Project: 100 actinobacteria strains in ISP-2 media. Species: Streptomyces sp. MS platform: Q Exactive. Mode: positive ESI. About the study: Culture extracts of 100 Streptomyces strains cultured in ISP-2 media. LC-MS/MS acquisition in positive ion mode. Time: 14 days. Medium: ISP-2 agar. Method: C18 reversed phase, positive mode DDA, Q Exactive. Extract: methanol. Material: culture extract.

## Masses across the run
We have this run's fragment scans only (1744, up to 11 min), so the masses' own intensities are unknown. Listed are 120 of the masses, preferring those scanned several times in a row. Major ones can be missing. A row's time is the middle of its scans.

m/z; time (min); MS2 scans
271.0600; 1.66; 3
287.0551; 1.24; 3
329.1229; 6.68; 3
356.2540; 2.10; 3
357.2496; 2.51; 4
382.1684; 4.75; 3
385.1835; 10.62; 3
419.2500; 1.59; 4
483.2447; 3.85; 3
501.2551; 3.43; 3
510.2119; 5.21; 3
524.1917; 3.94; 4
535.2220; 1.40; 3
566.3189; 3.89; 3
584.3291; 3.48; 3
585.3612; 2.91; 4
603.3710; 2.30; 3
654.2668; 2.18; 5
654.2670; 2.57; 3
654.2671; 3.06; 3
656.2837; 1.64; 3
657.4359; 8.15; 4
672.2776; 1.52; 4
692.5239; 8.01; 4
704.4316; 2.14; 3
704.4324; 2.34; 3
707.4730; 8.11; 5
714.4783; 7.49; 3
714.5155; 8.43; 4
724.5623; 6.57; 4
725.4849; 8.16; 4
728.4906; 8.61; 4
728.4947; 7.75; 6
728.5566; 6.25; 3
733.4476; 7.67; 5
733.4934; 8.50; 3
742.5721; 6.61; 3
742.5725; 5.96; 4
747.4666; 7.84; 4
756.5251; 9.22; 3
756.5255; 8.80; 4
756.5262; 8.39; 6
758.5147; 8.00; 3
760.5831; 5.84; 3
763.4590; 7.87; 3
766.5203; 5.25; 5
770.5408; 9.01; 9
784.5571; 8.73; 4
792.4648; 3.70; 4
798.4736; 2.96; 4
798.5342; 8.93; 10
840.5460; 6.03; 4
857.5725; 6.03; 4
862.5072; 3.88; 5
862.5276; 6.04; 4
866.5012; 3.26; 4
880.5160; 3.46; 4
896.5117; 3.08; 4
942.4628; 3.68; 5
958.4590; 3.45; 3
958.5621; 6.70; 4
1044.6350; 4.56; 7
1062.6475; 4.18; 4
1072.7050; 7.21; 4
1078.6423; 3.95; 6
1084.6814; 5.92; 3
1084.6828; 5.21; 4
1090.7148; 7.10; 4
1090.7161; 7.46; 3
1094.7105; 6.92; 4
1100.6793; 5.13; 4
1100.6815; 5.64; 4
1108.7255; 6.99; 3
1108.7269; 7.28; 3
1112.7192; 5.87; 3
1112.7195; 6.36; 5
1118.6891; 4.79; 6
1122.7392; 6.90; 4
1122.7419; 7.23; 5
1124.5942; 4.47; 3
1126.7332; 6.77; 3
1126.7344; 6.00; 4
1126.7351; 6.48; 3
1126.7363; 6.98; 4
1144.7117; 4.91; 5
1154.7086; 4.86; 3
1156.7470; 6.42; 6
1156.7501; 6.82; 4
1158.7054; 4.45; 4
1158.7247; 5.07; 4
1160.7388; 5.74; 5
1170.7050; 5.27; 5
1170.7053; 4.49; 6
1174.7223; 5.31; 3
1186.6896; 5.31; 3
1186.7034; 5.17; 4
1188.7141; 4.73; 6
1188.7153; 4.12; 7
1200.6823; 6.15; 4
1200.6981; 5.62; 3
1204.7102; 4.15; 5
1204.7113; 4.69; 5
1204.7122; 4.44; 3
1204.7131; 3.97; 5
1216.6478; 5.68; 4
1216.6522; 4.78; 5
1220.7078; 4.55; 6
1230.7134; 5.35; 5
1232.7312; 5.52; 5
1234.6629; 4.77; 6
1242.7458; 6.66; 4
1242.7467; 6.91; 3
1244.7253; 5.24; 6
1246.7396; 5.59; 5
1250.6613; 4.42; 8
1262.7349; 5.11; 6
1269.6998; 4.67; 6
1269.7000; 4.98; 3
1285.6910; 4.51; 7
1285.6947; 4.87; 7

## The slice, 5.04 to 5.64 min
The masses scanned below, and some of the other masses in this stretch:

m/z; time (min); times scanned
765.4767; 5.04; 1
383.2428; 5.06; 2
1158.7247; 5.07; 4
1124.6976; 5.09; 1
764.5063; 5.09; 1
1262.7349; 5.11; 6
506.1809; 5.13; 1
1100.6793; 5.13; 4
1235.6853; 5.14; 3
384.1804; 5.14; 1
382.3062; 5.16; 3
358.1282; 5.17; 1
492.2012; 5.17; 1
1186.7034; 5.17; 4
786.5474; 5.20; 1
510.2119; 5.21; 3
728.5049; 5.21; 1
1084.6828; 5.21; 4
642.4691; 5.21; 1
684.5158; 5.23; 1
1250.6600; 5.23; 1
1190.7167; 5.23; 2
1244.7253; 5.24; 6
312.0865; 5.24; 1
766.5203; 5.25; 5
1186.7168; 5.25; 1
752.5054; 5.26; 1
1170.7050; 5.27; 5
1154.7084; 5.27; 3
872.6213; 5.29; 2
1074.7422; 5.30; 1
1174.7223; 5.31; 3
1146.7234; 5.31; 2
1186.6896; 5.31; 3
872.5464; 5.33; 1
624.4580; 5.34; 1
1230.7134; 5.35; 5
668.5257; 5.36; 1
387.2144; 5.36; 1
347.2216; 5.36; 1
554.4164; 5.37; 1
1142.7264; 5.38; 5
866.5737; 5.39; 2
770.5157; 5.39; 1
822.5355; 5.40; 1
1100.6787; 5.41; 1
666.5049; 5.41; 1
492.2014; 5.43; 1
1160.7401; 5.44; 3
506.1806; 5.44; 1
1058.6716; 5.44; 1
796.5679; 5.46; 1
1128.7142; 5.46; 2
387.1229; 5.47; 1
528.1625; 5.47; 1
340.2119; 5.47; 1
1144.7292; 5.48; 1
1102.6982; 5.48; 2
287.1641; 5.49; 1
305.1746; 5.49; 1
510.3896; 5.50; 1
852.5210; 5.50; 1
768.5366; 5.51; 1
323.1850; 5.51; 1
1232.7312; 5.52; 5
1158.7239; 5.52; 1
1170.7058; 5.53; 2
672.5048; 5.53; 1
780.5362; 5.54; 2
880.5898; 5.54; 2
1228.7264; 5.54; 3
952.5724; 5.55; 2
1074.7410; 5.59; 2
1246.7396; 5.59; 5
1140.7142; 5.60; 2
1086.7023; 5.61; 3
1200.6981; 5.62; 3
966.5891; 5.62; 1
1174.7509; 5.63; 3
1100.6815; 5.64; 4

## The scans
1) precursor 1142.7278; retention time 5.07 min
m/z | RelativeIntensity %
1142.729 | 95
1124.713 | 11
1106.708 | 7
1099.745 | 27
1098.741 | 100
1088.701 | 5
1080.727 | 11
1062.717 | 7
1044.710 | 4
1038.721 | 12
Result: Tentatively Niphimycin, CNC(=N)NCCCC=CCCCC(C)CC(C)C1OC(=O)C(C)C(O)C=CC(C)C(O)CC(O)C(C)C(O)CCC(C)C(O)CC2(O)OC(CC(OC(=O)CC(=O)O)CC(O)CC(O)C(C)C(O)C=CC=CC1C)CC(O)C2O or a related isomer (C59H103N3O18, [M+H]+).
Possible structures for C59H103N3O18 [M+H]+ (probability):
- Niphimycin, CNC(=N)NCCCC=CCCCC(C)CC(C)C1OC(=O)C(C)C(O)C=CC(C)C(O)CC(O)C(C)C(O)CCC(C)C(O)CC2(O)OC(CC(OC(=O)CC(=O)O)CC(O)CC(O)C(C)C(O)C=CC=CC1C)CC(O)C2O (0.25)
- Scopafungin, CC(CCCC=CCCCN(C)C(=N)N)CC(C)C1OC(=O)C(C)C(O)C=CC(C)C(O)C(C)C(O)C(C)C(O)CCCC(O)CC2(O)OC(CC(OC(=O)CC(=O)O)CC(O)CC(O)C(C)C(O)C=CC=CC1C)CC(O)C2O (0.21)
- niphimycin C, CN=C(N)NCCCC=CCCCC(C)CC(C)C1OC(=O)C(C)C(O)C=CC(C)C(O)CC(O)C(C)C(O)CCC(C)C(O)CC2(O)OC(CC(O)CC(OC(=O)CC(=O)O)CC(O)C(C)C(O)C=CC=CC1C)CC(O)C2O (0.11)
- none of these (0.43)
Peaks:
- m/z 1038.721 C56H100N3O14+
- m/z 1044.710 C58H98N3O13+
- m/z 1088.701 C59H98N3O15+ (loss of 3 H2O)
- m/z 1098.741 C58H104N3O16+ (loss of CO2)
- m/z 1106.708 C59H100N3O16+ (loss of 2 H2O)
- m/z 1142.729 C59H104N3O18+ precursor

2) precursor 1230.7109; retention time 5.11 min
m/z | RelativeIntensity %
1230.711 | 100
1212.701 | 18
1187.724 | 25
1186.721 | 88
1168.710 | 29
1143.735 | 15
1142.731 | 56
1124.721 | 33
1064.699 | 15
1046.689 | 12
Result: Neutral losses: H2O to 1212.701, CO2 to 1186.721.

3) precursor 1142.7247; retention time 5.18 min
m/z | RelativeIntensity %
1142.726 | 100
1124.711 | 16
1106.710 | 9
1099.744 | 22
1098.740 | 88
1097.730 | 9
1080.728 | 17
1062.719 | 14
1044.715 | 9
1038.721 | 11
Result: Tentatively Niphimycin, CNC(=N)NCCCC=CCCCC(C)CC(C)C1OC(=O)C(C)C(O)C=CC(C)C(O)CC(O)C(C)C(O)CCC(C)C(O)CC2(O)OC(CC(OC(=O)CC(=O)O)CC(O)CC(O)C(C)C(O)C=CC=CC1C)CC(O)C2O or a related isomer (C59H103N3O18, [M+H]+).
Possible structures for C59H103N3O18 [M+H]+ (probability):
- Niphimycin, CNC(=N)NCCCC=CCCCC(C)CC(C)C1OC(=O)C(C)C(O)C=CC(C)C(O)CC(O)C(C)C(O)CCC(C)C(O)CC2(O)OC(CC(OC(=O)CC(=O)O)CC(O)CC(O)C(C)C(O)C=CC=CC1C)CC(O)C2O (0.25)
- Scopafungin, CC(CCCC=CCCCN(C)C(=N)N)CC(C)C1OC(=O)C(C)C(O)C=CC(C)C(O)C(C)C(O)C(C)C(O)CCCC(O)CC2(O)OC(CC(OC(=O)CC(=O)O)CC(O)CC(O)C(C)C(O)C=CC=CC1C)CC(O)C2O (0.21)
- niphimycin C, CN=C(N)NCCCC=CCCCC(C)CC(C)C1OC(=O)C(C)C(O)C=CC(C)C(O)CC(O)C(C)C(O)CCC(C)C(O)CC2(O)OC(CC(O)CC(OC(=O)CC(=O)O)CC(O)C(C)C(O)C=CC=CC1C)CC(O)C2O (0.11)
- none of these (0.43)
Peaks:
- m/z 1038.721 C56H100N3O14+
- m/z 1062.719 C58H100N3O14+ (loss of CH4O4)
- m/z 1080.728 C58H102N3O15+ (loss of CH2O3)
- m/z 1098.740 C58H104N3O16+ (loss of CO2)
- m/z 1106.710 C59H100N3O16+ (loss of 2 H2O)
- m/z 1142.726 C59H104N3O18+ precursor

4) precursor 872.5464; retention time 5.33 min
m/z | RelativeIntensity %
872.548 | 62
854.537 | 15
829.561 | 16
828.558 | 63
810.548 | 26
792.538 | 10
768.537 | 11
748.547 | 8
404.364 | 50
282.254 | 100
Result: Neutral losses: H2O to 854.537, CO2 to 828.558.

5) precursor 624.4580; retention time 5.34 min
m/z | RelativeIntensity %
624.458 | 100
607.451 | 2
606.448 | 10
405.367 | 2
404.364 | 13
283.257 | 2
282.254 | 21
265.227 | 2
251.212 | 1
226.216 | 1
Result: Ion C34H62N3O7+; neutral C34H61N3O7, RDBE 6; structure open.
Peaks:
- m/z 226.216 C14H28NO+
- m/z 251.212 C15H27N2O+
- m/z 265.227 C16H29N2O+
- m/z 282.254 C16H32N3O+
- m/z 404.364 C25H46N3O+
- m/z 606.448 C34H60N3O6+ (loss of H2O)
- m/z 624.458 C34H62N3O7+ precursor

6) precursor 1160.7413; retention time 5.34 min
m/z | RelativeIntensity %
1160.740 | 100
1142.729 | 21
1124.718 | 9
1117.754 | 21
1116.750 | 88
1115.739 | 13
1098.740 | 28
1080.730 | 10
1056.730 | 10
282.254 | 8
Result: Best ion formula, uncertain: C59H106N3O19+. Another ion of the same compound would help confirm this.
Peaks:
- m/z 282.254 C16H32N3O+
- m/z 1056.730 C56H102N3O15+
- m/z 1080.730 C58H102N3O15+ (loss of CH4O4)
- m/z 1098.740 C58H104N3O16+ (loss of CH2O3)
- m/z 1116.750 C58H106N3O17+ (loss of CO2)
- m/z 1124.718 C59H102N3O17+ (loss of 2 H2O)
- m/z 1142.729 C59H104N3O18+ (loss of H2O)
- m/z 1160.740 C59H106N3O19+ precursor

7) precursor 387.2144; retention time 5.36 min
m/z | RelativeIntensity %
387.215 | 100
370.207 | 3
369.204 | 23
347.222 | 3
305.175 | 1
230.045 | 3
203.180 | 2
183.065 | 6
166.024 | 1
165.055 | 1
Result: Best ion formula, uncertain: C21H32NaO5+.
Possible structures for C21H32O5 [M+Na]+ (probability):
- CC(C)=CCCC(C)C1=CCC(C)(O)C1CC1=C(O)C(O)C(O)CC1=O (in silico) (0.07)
- BCA 2, CC(=CCCC(C)C1=CCC(C)(O)C1CC1=C(O)C(O)CCC1=O)CO (0.04)
- none of these (0.89)
Peaks:
- m/z 165.055 C9H9O3+
- m/z 183.065 C9H11O4+
- m/z 203.180 C15H23+
- m/z 347.222 C21H31O4+ (loss of HNaO)
- m/z 369.204 C21H30NaO4+ (loss of H2O)
- m/z 387.215 C21H32NaO5+ precursor

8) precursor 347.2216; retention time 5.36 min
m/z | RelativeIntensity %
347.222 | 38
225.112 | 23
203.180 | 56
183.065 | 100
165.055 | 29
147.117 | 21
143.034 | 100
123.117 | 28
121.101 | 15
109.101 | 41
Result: C21H31O4+; most likely C21H30O4 as [M+H]+. No structure assigned.
Peaks:
- m/z 109.101 C8H13+
- m/z 121.101 C9H13+
- m/z 123.117 C9H15+
- m/z 143.034 C6H7O4+
- m/z 147.117 C11H15+
- m/z 165.055 C9H9O3+
- m/z 183.065 C9H11O4+
- m/z 203.180 C15H23+
- m/z 225.112 C12H17O4+
- m/z 347.222 C21H31O4+ precursor

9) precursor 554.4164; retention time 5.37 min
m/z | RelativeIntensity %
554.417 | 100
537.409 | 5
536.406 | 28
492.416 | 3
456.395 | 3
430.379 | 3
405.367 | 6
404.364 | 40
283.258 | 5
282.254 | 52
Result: Level 4: C30H55N3O6 | [M+H]+.
Peaks:
- m/z 282.254 C16H32N3O+
- m/z 404.364 C25H46N3O+
- m/z 430.379 C27H48N3O+
- m/z 456.395 C29H50N3O+
- m/z 492.416 C29H54N3O3+ (loss of CH2O3)
- m/z 536.406 C30H54N3O5+ (loss of H2O)
- m/z 554.417 C30H56N3O6+ precursor

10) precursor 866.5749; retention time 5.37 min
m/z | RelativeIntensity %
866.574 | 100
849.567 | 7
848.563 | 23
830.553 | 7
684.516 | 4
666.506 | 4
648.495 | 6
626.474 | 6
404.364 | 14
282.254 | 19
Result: Neutral losses: H2O to 848.563, 2 H2O to 830.553.

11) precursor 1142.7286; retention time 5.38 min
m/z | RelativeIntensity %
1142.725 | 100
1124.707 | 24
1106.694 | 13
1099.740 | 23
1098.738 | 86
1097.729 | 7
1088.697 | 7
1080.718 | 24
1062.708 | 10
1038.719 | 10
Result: Tentatively Niphimycin, CNC(=N)NCCCC=CCCCC(C)CC(C)C1OC(=O)C(C)C(O)C=CC(C)C(O)CC(O)C(C)C(O)CCC(C)C(O)CC2(O)OC(CC(OC(=O)CC(=O)O)CC(O)CC(O)C(C)C(O)C=CC=CC1C)CC(O)C2O or a related isomer (C59H103N3O18, [M+H]+).
Possible structures for C59H103N3O18 [M+H]+ (probability):
- Niphimycin, CNC(=N)NCCCC=CCCCC(C)CC(C)C1OC(=O)C(C)C(O)C=CC(C)C(O)CC(O)C(C)C(O)CCC(C)C(O)CC2(O)OC(CC(OC(=O)CC(=O)O)CC(O)CC(O)C(C)C(O)C=CC=CC1C)CC(O)C2O (0.24)
- Scopafungin, CC(CCCC=CCCCN(C)C(=N)N)CC(C)C1OC(=O)C(C)C(O)C=CC(C)C(O)C(C)C(O)C(C)C(O)CCCC(O)CC2(O)OC(CC(OC(=O)CC(=O)O)CC(O)CC(O)C(C)C(O)C=CC=CC1C)CC(O)C2O (0.21)
- niphimycin C, CN=C(N)NCCCC=CCCCC(C)CC(C)C1OC(=O)C(C)C(O)C=CC(C)C(O)CC(O)C(C)C(O)CCC(C)C(O)CC2(O)OC(CC(O)CC(OC(=O)CC(=O)O)CC(O)C(C)C(O)C=CC=CC1C)CC(O)C2O (0.11)
- none of these (0.44)
Peaks:
- m/z 1038.719 C56H100N3O14+
- m/z 1088.697 C59H98N3O15+ (loss of 3 H2O)
- m/z 1098.738 C58H104N3O16+ (loss of CO2)
- m/z 1142.725 C59H104N3O18+ precursor

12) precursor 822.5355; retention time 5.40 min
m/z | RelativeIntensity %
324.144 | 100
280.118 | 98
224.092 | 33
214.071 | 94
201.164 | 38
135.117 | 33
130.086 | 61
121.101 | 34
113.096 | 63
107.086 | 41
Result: Best ion formula, uncertain: C45H76NO12+.
Peaks:
- m/z 107.086 C8H11+
- m/z 113.096 C7H13O+
- m/z 121.101 C9H13+
- m/z 135.117 C10H15+
- m/z 201.164 C15H21+
- m/z 214.071 C9H12NO5+
- m/z 224.092 C11H14NO4+
- m/z 280.118 C14H18NO5+
- m/z 324.144 C16H22NO6+

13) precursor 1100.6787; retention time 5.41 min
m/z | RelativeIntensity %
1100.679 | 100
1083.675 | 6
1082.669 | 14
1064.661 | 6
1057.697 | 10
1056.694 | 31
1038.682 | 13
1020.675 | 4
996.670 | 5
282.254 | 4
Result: Neutral losses: H2O to 1082.669, 2 H2O to 1064.661.

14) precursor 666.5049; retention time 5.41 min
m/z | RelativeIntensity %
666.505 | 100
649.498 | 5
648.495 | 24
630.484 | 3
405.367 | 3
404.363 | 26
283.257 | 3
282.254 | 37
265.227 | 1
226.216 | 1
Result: The ion is best explained as C37H68N3O7+.
Peaks:
- m/z 282.254 C16H32N3O+
- m/z 404.363 C25H46N3O+
- m/z 630.484 C37H64N3O5+ (loss of 2 H2O)
- m/z 648.495 C37H66N3O6+ (loss of H2O)
- m/z 666.505 C37H68N3O7+ precursor

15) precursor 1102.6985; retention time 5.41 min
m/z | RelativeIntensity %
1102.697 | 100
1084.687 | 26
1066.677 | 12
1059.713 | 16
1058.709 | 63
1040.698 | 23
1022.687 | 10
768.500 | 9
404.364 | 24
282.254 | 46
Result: C56H100N3O18+; most likely C56H99N3O18 as [M+H]+. No structure assigned.
Peaks:
- m/z 282.254 C16H32N3O+
- m/z 404.364 C25H46N3O+
- m/z 768.500 C40H70N3O11+
- m/z 1022.687 C55H96N3O14+ (loss of CH4O4)
- m/z 1040.698 C55H98N3O15+ (loss of CH2O3)
- m/z 1058.709 C55H100N3O16+ (loss of CO2)
- m/z 1066.677 C56H96N3O16+ (loss of 2 H2O)
- m/z 1084.687 C56H98N3O17+ (loss of H2O)
- m/z 1102.697 C56H100N3O18+ precursor

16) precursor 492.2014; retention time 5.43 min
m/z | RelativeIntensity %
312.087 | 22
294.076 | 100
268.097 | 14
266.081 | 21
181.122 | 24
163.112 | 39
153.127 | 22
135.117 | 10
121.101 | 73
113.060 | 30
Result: C28H30NO7+; most likely C28H29NO7 as [M+H]+. No structure assigned.
Peaks:
- m/z 113.060 C6H9O2+
- m/z 121.101 C9H13+
- m/z 135.117 C10H15+
- m/z 153.127 C10H17O+
- m/z 163.112 C11H15O+
- m/z 181.122 C11H17O2+
- m/z 266.081 C16H12NO3+
- m/z 268.097 C16H14NO3+
- m/z 294.076 C17H12NO4+
- m/z 312.087 C17H14NO5+

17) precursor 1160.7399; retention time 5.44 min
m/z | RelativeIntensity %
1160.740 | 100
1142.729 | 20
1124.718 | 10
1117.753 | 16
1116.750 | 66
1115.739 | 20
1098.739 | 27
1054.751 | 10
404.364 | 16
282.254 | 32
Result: Best ion formula, uncertain: C59H106N3O19+. Another ion of the same compound would help confirm this.
Peaks:
- m/z 282.254 C16H32N3O+
- m/z 404.364 C25H46N3O+
- m/z 1054.751 C57H104N3O14+
- m/z 1098.739 C58H104N3O16+ (loss of CH2O3)
- m/z 1116.750 C58H106N3O17+ (loss of CO2)
- m/z 1124.718 C59H102N3O17+ (loss of 2 H2O)
- m/z 1142.729 C59H104N3O18+ (loss of H2O)
- m/z 1160.740 C59H106N3O19+ precursor

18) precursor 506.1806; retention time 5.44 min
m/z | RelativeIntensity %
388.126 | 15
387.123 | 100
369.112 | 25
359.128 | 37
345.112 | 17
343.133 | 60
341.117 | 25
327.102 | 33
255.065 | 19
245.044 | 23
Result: The ion is C28H28NO8+.
Peaks:
- m/z 245.044 C13H9O5+
- m/z 255.065 C15H11O4+
- m/z 327.102 C22H15O3+
- m/z 341.117 C23H17O3+
- m/z 343.133 C23H19O3+
- m/z 345.112 C22H17O4+
- m/z 359.128 C23H19O4+
- m/z 369.112 C24H17O4+
- m/z 387.123 C24H19O5+

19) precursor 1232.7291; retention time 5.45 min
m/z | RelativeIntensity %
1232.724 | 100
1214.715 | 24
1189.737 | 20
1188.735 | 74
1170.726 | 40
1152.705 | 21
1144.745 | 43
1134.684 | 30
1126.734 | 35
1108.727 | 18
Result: Best ion formula, uncertain: C61H106N3O22+. Another ion of the same compound would help confirm this.
Peaks:
- m/z 1108.727 C59H102N3O16+
- m/z 1126.734 C59H104N3O17+
- m/z 1134.684 C60H98N2O18+•
- m/z 1144.745 C59H106N3O18+ (loss of C2O4)
- m/z 1170.726 C60H104N3O19+ (loss of CH2O3)
- m/z 1188.735 C60H106N3O20+ (loss of CO2)
- m/z 1214.715 C61H104N3O21+ (loss of H2O)
- m/z 1232.724 C61H106N3O22+ precursor

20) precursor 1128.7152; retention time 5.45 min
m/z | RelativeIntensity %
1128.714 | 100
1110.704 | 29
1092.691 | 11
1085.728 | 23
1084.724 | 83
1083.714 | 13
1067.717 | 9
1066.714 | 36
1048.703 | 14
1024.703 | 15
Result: C58H102N3O18+; most likely C58H101N3O18 as [M+H]+. No structure assigned.
Peaks:
- m/z 1024.703 C55H98N3O14+
- m/z 1048.703 C57H98N3O14+ (loss of CH4O4)
- m/z 1066.714 C57H100N3O15+ (loss of CH2O3)
- m/z 1083.714 C57H101N3O16+•
- m/z 1084.724 C57H102N3O16+ (loss of CO2)
- m/z 1092.691 C58H98N3O16+ (loss of 2 H2O)
- m/z 1110.704 C58H100N3O17+ (loss of H2O)
- m/z 1128.714 C58H102N3O18+ precursor

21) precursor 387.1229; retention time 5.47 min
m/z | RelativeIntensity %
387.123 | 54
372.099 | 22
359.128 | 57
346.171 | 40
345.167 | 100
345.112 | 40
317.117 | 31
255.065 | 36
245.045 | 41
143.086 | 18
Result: Best ion formula, uncertain: C24H19O5+.
Peaks:
- m/z 143.086 C11H11+
- m/z 245.045 C13H9O5+
- m/z 255.065 C15H11O4+
- m/z 317.117 C21H17O3+ (loss of C3H2O2)
- m/z 345.112 C22H17O4+ (loss of C2H2O)
- m/z 359.128 C23H19O4+ (loss of CO)
- m/z 372.099 C23H16O5+•
- m/z 387.123 C24H19O5+ precursor

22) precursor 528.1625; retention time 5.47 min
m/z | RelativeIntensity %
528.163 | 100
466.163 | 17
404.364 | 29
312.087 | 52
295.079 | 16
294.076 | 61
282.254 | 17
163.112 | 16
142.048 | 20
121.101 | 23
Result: C28H27NNaO8+; most likely C28H27NO8 as [M+Na]+. No structure assigned. Another ion of the same compound would help confirm this.
Peaks:
- m/z 121.101 C9H13+
- m/z 142.048 C4H9NNaO3+
- m/z 163.112 C11H15O+
- m/z 294.076 C17H12NO4+
- m/z 312.087 C17H14NO5+
- m/z 466.163 C27H25NNaO5+ (loss of CH2O3)
- m/z 528.163 C28H27NNaO8+ precursor

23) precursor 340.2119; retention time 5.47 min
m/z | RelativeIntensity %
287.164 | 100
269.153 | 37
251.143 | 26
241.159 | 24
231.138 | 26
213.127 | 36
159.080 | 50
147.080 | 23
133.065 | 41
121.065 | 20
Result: The ion is C18H30NO5+.
Peaks:
- m/z 121.065 C8H9O+
- m/z 133.065 C9H9O+
- m/z 147.080 C10H11O+
- m/z 159.080 C11H11O+
- m/z 213.127 C15H17O+
- m/z 231.138 C15H19O2+
- m/z 241.159 C17H21O+
- m/z 251.143 C18H19O+
- m/z 269.153 C18H21O2+
- m/z 287.164 C18H23O3+ (loss of 2 H2O + NH3)

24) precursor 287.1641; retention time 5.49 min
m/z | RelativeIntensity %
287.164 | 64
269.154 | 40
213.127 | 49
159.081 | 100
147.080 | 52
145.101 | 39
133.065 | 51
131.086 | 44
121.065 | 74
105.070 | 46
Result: The ion is C18H23O3+.
Peaks:
- m/z 105.070 C8H9+
- m/z 121.065 C8H9O+
- m/z 131.086 C10H11+
- m/z 133.065 C9H9O+
- m/z 145.101 C11H13+
- m/z 147.080 C10H11O+
- m/z 159.081 C11H11O+
- m/z 213.127 C15H17O+ (loss of C3H6O2)
- m/z 269.154 C18H21O2+ (loss of H2O)
- m/z 287.164 C18H23O3+ precursor

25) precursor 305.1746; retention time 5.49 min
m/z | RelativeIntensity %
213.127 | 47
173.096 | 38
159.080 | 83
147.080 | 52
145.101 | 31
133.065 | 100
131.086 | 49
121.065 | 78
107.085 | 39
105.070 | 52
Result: The ion is C18H25O4+.
Peaks:
- m/z 105.070 C8H9+
- m/z 107.085 C8H11+
- m/z 121.065 C8H9O+
- m/z 131.086 C10H11+
- m/z 133.065 C9H9O+
- m/z 145.101 C11H13+
- m/z 147.080 C10H11O+
- m/z 159.080 C11H11O+
- m/z 173.096 C12H13O+
- m/z 213.127 C15H17O+ (loss of C3H8O3)

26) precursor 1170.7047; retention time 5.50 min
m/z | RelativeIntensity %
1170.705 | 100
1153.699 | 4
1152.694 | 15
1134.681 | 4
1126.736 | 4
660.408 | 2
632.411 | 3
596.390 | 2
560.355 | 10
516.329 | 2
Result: Neutral losses: H2O to 1152.694, 2 H2O to 1134.681.

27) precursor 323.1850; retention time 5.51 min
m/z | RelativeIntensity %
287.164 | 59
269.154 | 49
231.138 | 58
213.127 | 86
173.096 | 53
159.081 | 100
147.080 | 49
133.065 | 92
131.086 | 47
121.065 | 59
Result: The ion is C18H27O5+.
Peaks:
- m/z 121.065 C8H9O+
- m/z 131.086 C10H11+
- m/z 133.065 C9H9O+
- m/z 147.080 C10H11O+
- m/z 159.081 C11H11O+
- m/z 173.096 C12H13O+
- m/z 213.127 C15H17O+
- m/z 231.138 C15H19O2+ (loss of C3H8O3)
- m/z 269.154 C18H21O2+ (loss of 3 H2O)
- m/z 287.164 C18H23O3+ (loss of 2 H2O)

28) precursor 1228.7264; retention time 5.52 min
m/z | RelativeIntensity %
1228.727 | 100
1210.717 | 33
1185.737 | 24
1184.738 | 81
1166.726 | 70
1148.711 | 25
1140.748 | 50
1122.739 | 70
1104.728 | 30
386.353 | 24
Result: C62H106N3O21+; most likely C62H105N3O21 as [M+H]+. No structure assigned.
Possible structures for C62H105N3O21 [M+H]+ (probability):
- 19-O-malonylniphimycin, CNC(=N)NCCCC=CCCCC(C)CC(C)C1OC(=O)C(C)C(O)C=CC(C)C(O)CC(O)C(C)C(O)CCC(C)C(O)CC2(O)OC(CC(OC(=O)CC(=O)O)CC(O)CC(O)C(C)C(O)C=CC=CC1C)CC(OC(=O)CC(=O)O)C2O (0.16)
- Niphimycin D, CN=C(N)NCCCC=CCCCC(C)CC(C)C1OC(=O)C(C)C(O)C=CC(C)C(O)CC(O)C(C)C(O)CCC(C)C(O)CC2(O)OC(CC(O)CC(OC(=O)CC(=O)O)CC(O)C(C)C(O)C=CC=CC1C)CC(OC(=O)CC(=O)O)C2O (0.09)
- Niphimycin E, CNC(=N)NCCCC=CCCCC(C)CC(C)C1OC(=O)C(C)C(O)C=CC(C)C(O)CC(O)C(C)C(O)CCC(C)C(OC(=O)CC(=O)O)CC2(O)OC(CC(OC(=O)CC(=O)O)CC(O)CC(O)C(C)C(O)C=CC=CC1C)CC(O)C2O (0.04)
- CNC(=N)NCCCC=CCCCC(C)CC(C)C1OC(=O)C(C)C(O)C=CC(C)C(O)CC(O)C(C)C(O)CCC(C)C(O)CC2(O)OC(CC(OC(=O)CC(=O)O)CC(O)CC(O)C(C)C(O)C=CC=CC1C)CC(O)C2OC(=O)CC(=O)O (0.03)
- none of these (0.68)
Peaks:
- m/z 386.353 C25H44N3+
- m/z 1104.728 C60H102N3O15+
- m/z 1122.739 C60H104N3O16+
- m/z 1140.748 C60H106N3O17+ (loss of C2O4)
- m/z 1184.738 C61H106N3O19+ (loss of CO2)
- m/z 1210.717 C62H104N3O20+ (loss of H2O)
- m/z 1228.727 C62H106N3O21+ precursor

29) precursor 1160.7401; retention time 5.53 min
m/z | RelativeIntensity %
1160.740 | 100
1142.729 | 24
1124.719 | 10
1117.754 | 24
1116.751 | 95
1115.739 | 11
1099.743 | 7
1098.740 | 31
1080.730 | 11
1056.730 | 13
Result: Neutral losses: H2O to 1142.729, 2 H2O to 1124.719, CO2 to 1116.751.

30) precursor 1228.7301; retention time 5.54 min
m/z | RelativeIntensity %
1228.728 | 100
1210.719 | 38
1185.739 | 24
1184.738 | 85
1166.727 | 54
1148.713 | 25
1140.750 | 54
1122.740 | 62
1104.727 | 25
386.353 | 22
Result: C62H106N3O21+; most likely C62H105N3O21 as [M+H]+. No structure assigned. Class: Carboxylic acids and derivatives.
Possible structures for C62H105N3O21 [M+H]+ (probability):
- 19-O-malonylniphimycin, CNC(=N)NCCCC=CCCCC(C)CC(C)C1OC(=O)C(C)C(O)C=CC(C)C(O)CC(O)C(C)C(O)CCC(C)C(O)CC2(O)OC(CC(OC(=O)CC(=O)O)CC(O)CC(O)C(C)C(O)C=CC=CC1C)CC(OC(=O)CC(=O)O)C2O (0.16)
- Niphimycin D, CN=C(N)NCCCC=CCCCC(C)CC(C)C1OC(=O)C(C)C(O)C=CC(C)C(O)CC(O)C(C)C(O)CCC(C)C(O)CC2(O)OC(CC(O)CC(OC(=O)CC(=O)O)CC(O)C(C)C(O)C=CC=CC1C)CC(OC(=O)CC(=O)O)C2O (0.09)
- Niphimycin E, CNC(=N)NCCCC=CCCCC(C)CC(C)C1OC(=O)C(C)C(O)C=CC(C)C(O)CC(O)C(C)C(O)CCC(C)C(OC(=O)CC(=O)O)CC2(O)OC(CC(OC(=O)CC(=O)O)CC(O)CC(O)C(C)C(O)C=CC=CC1C)CC(O)C2O (0.04)
- CNC(=N)NCCCC=CCCCC(C)CC(C)C1OC(=O)C(C)C(O)C=CC(C)C(O)CC(O)C(C)C(O)CCC(C)C(O)CC2(O)OC(CC(OC(=O)CC(=O)O)CC(O)CC(O)C(C)C(O)C=CC=CC1C)CC(O)C2OC(=O)CC(=O)O (0.03)
- none of these (0.68)
Peaks:
- m/z 386.353 C25H44N3+
- m/z 1122.740 C60H104N3O16+
- m/z 1140.750 C60H106N3O17+ (loss of C2O4)
- m/z 1184.738 C61H106N3O19+ (loss of CO2)
- m/z 1210.719 C62H104N3O20+ (loss of H2O)
- m/z 1228.728 C62H106N3O21+ precursor

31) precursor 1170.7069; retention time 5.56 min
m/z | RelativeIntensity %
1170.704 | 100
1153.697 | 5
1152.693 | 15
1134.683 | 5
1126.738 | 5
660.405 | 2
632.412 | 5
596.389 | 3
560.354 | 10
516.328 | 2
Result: Neutral losses: 2 H2O to 1134.683.

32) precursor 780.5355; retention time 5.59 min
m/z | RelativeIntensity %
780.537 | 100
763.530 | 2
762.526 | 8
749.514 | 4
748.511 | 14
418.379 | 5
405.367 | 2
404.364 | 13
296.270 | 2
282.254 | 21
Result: Neutral losses: H2O to 762.526, CH4O to 748.511.

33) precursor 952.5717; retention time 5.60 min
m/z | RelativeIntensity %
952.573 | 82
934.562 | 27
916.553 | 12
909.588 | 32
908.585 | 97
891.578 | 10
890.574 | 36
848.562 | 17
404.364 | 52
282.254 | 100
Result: Neutral losses: H2O to 934.562, 2 H2O to 916.553, CO2 to 908.585.

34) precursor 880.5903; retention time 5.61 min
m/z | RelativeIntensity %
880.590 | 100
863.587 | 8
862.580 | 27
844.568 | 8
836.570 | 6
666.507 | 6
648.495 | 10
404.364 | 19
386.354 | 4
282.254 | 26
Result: Neutral losses: H2O to 862.580, 2 H2O to 844.568.

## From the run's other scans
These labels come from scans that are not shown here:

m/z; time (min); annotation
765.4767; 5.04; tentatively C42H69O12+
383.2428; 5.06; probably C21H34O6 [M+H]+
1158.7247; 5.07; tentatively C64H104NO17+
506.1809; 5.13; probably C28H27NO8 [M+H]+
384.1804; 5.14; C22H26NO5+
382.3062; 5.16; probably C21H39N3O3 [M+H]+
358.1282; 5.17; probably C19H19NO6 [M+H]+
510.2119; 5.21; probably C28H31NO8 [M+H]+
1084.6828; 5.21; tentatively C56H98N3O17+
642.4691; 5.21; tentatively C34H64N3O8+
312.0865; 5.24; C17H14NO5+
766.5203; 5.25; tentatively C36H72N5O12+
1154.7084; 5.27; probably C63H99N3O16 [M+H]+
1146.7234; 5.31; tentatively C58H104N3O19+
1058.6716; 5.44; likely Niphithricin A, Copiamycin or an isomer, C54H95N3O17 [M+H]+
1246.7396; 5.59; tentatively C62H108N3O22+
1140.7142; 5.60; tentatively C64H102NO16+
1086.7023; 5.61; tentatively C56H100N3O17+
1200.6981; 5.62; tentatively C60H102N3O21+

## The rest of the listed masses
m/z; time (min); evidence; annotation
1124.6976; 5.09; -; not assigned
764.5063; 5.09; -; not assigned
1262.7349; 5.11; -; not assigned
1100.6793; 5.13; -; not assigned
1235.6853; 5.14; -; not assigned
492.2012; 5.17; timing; probably [M+H-H2O]+ of the molecule that gives 510.2119 (C28H31NO8)
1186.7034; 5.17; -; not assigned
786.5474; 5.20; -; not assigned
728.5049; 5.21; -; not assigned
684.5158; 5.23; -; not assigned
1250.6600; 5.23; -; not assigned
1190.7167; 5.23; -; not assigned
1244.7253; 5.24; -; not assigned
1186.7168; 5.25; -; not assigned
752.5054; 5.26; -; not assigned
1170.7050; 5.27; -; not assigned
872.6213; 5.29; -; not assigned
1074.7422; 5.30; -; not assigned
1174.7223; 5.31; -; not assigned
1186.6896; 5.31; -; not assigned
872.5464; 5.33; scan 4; not assigned
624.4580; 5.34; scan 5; C34H62N3O7+
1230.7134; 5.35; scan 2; not assigned
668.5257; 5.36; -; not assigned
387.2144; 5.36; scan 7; tentatively C21H32NaO5+
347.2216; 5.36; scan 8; probably C21H30O4 [M+H]+
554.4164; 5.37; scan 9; probably C30H55N3O6 [M+H]+
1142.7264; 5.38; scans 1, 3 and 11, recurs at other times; tentatively Niphimycin or an isomer, C59H103N3O18 [M+H]+ (perhaps background, or a peak's tail)
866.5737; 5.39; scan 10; not assigned
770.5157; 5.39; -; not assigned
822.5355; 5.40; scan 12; tentatively C45H76NO12+
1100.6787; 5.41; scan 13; not assigned
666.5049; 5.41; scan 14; C37H68N3O7+
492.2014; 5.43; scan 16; probably C28H29NO7 [M+H]+
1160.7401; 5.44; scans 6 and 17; tentatively C59H106N3O19+
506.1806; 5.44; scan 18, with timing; probably [M+H]+ of the molecule that gives 528.1625 (C28H27NO8)
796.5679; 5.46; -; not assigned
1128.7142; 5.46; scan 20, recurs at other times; probably C58H101N3O18 [M+H]+ (perhaps background, or a peak's tail)
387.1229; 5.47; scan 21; tentatively C24H19O5+
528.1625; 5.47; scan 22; probably C28H27NO8 [M+Na]+
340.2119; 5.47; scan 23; C18H30NO5+
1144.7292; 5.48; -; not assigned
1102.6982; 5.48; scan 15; probably C56H99N3O18 [M+H]+
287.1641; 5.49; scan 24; C18H23O3+
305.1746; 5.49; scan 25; C18H25O4+
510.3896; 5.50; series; probably a PEG-type polymer or detergent, one of a series with steps of C2H4O
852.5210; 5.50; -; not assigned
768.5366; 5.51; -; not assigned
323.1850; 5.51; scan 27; C18H27O5+
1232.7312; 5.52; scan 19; tentatively C61H106N3O22+
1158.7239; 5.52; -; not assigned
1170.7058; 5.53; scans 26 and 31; not assigned
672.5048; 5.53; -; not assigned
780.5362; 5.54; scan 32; not assigned
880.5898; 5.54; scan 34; not assigned
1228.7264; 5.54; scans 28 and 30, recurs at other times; probably C62H105N3O21 [M+H]+ (perhaps background, or a peak's tail)
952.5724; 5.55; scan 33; not assigned
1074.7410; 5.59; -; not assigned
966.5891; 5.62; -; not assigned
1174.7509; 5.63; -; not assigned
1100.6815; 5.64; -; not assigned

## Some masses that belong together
- At 5.21 min, 2 masses probably come from one molecule, C28H31NO8: 510.2119 [M+H]+ and 492.2012 [M+H-H2O]+.
- At 5.47 min, 2 masses probably come from one molecule, C28H27NO8: 528.1625 [M+Na]+ and 506.1806 [M+H]+.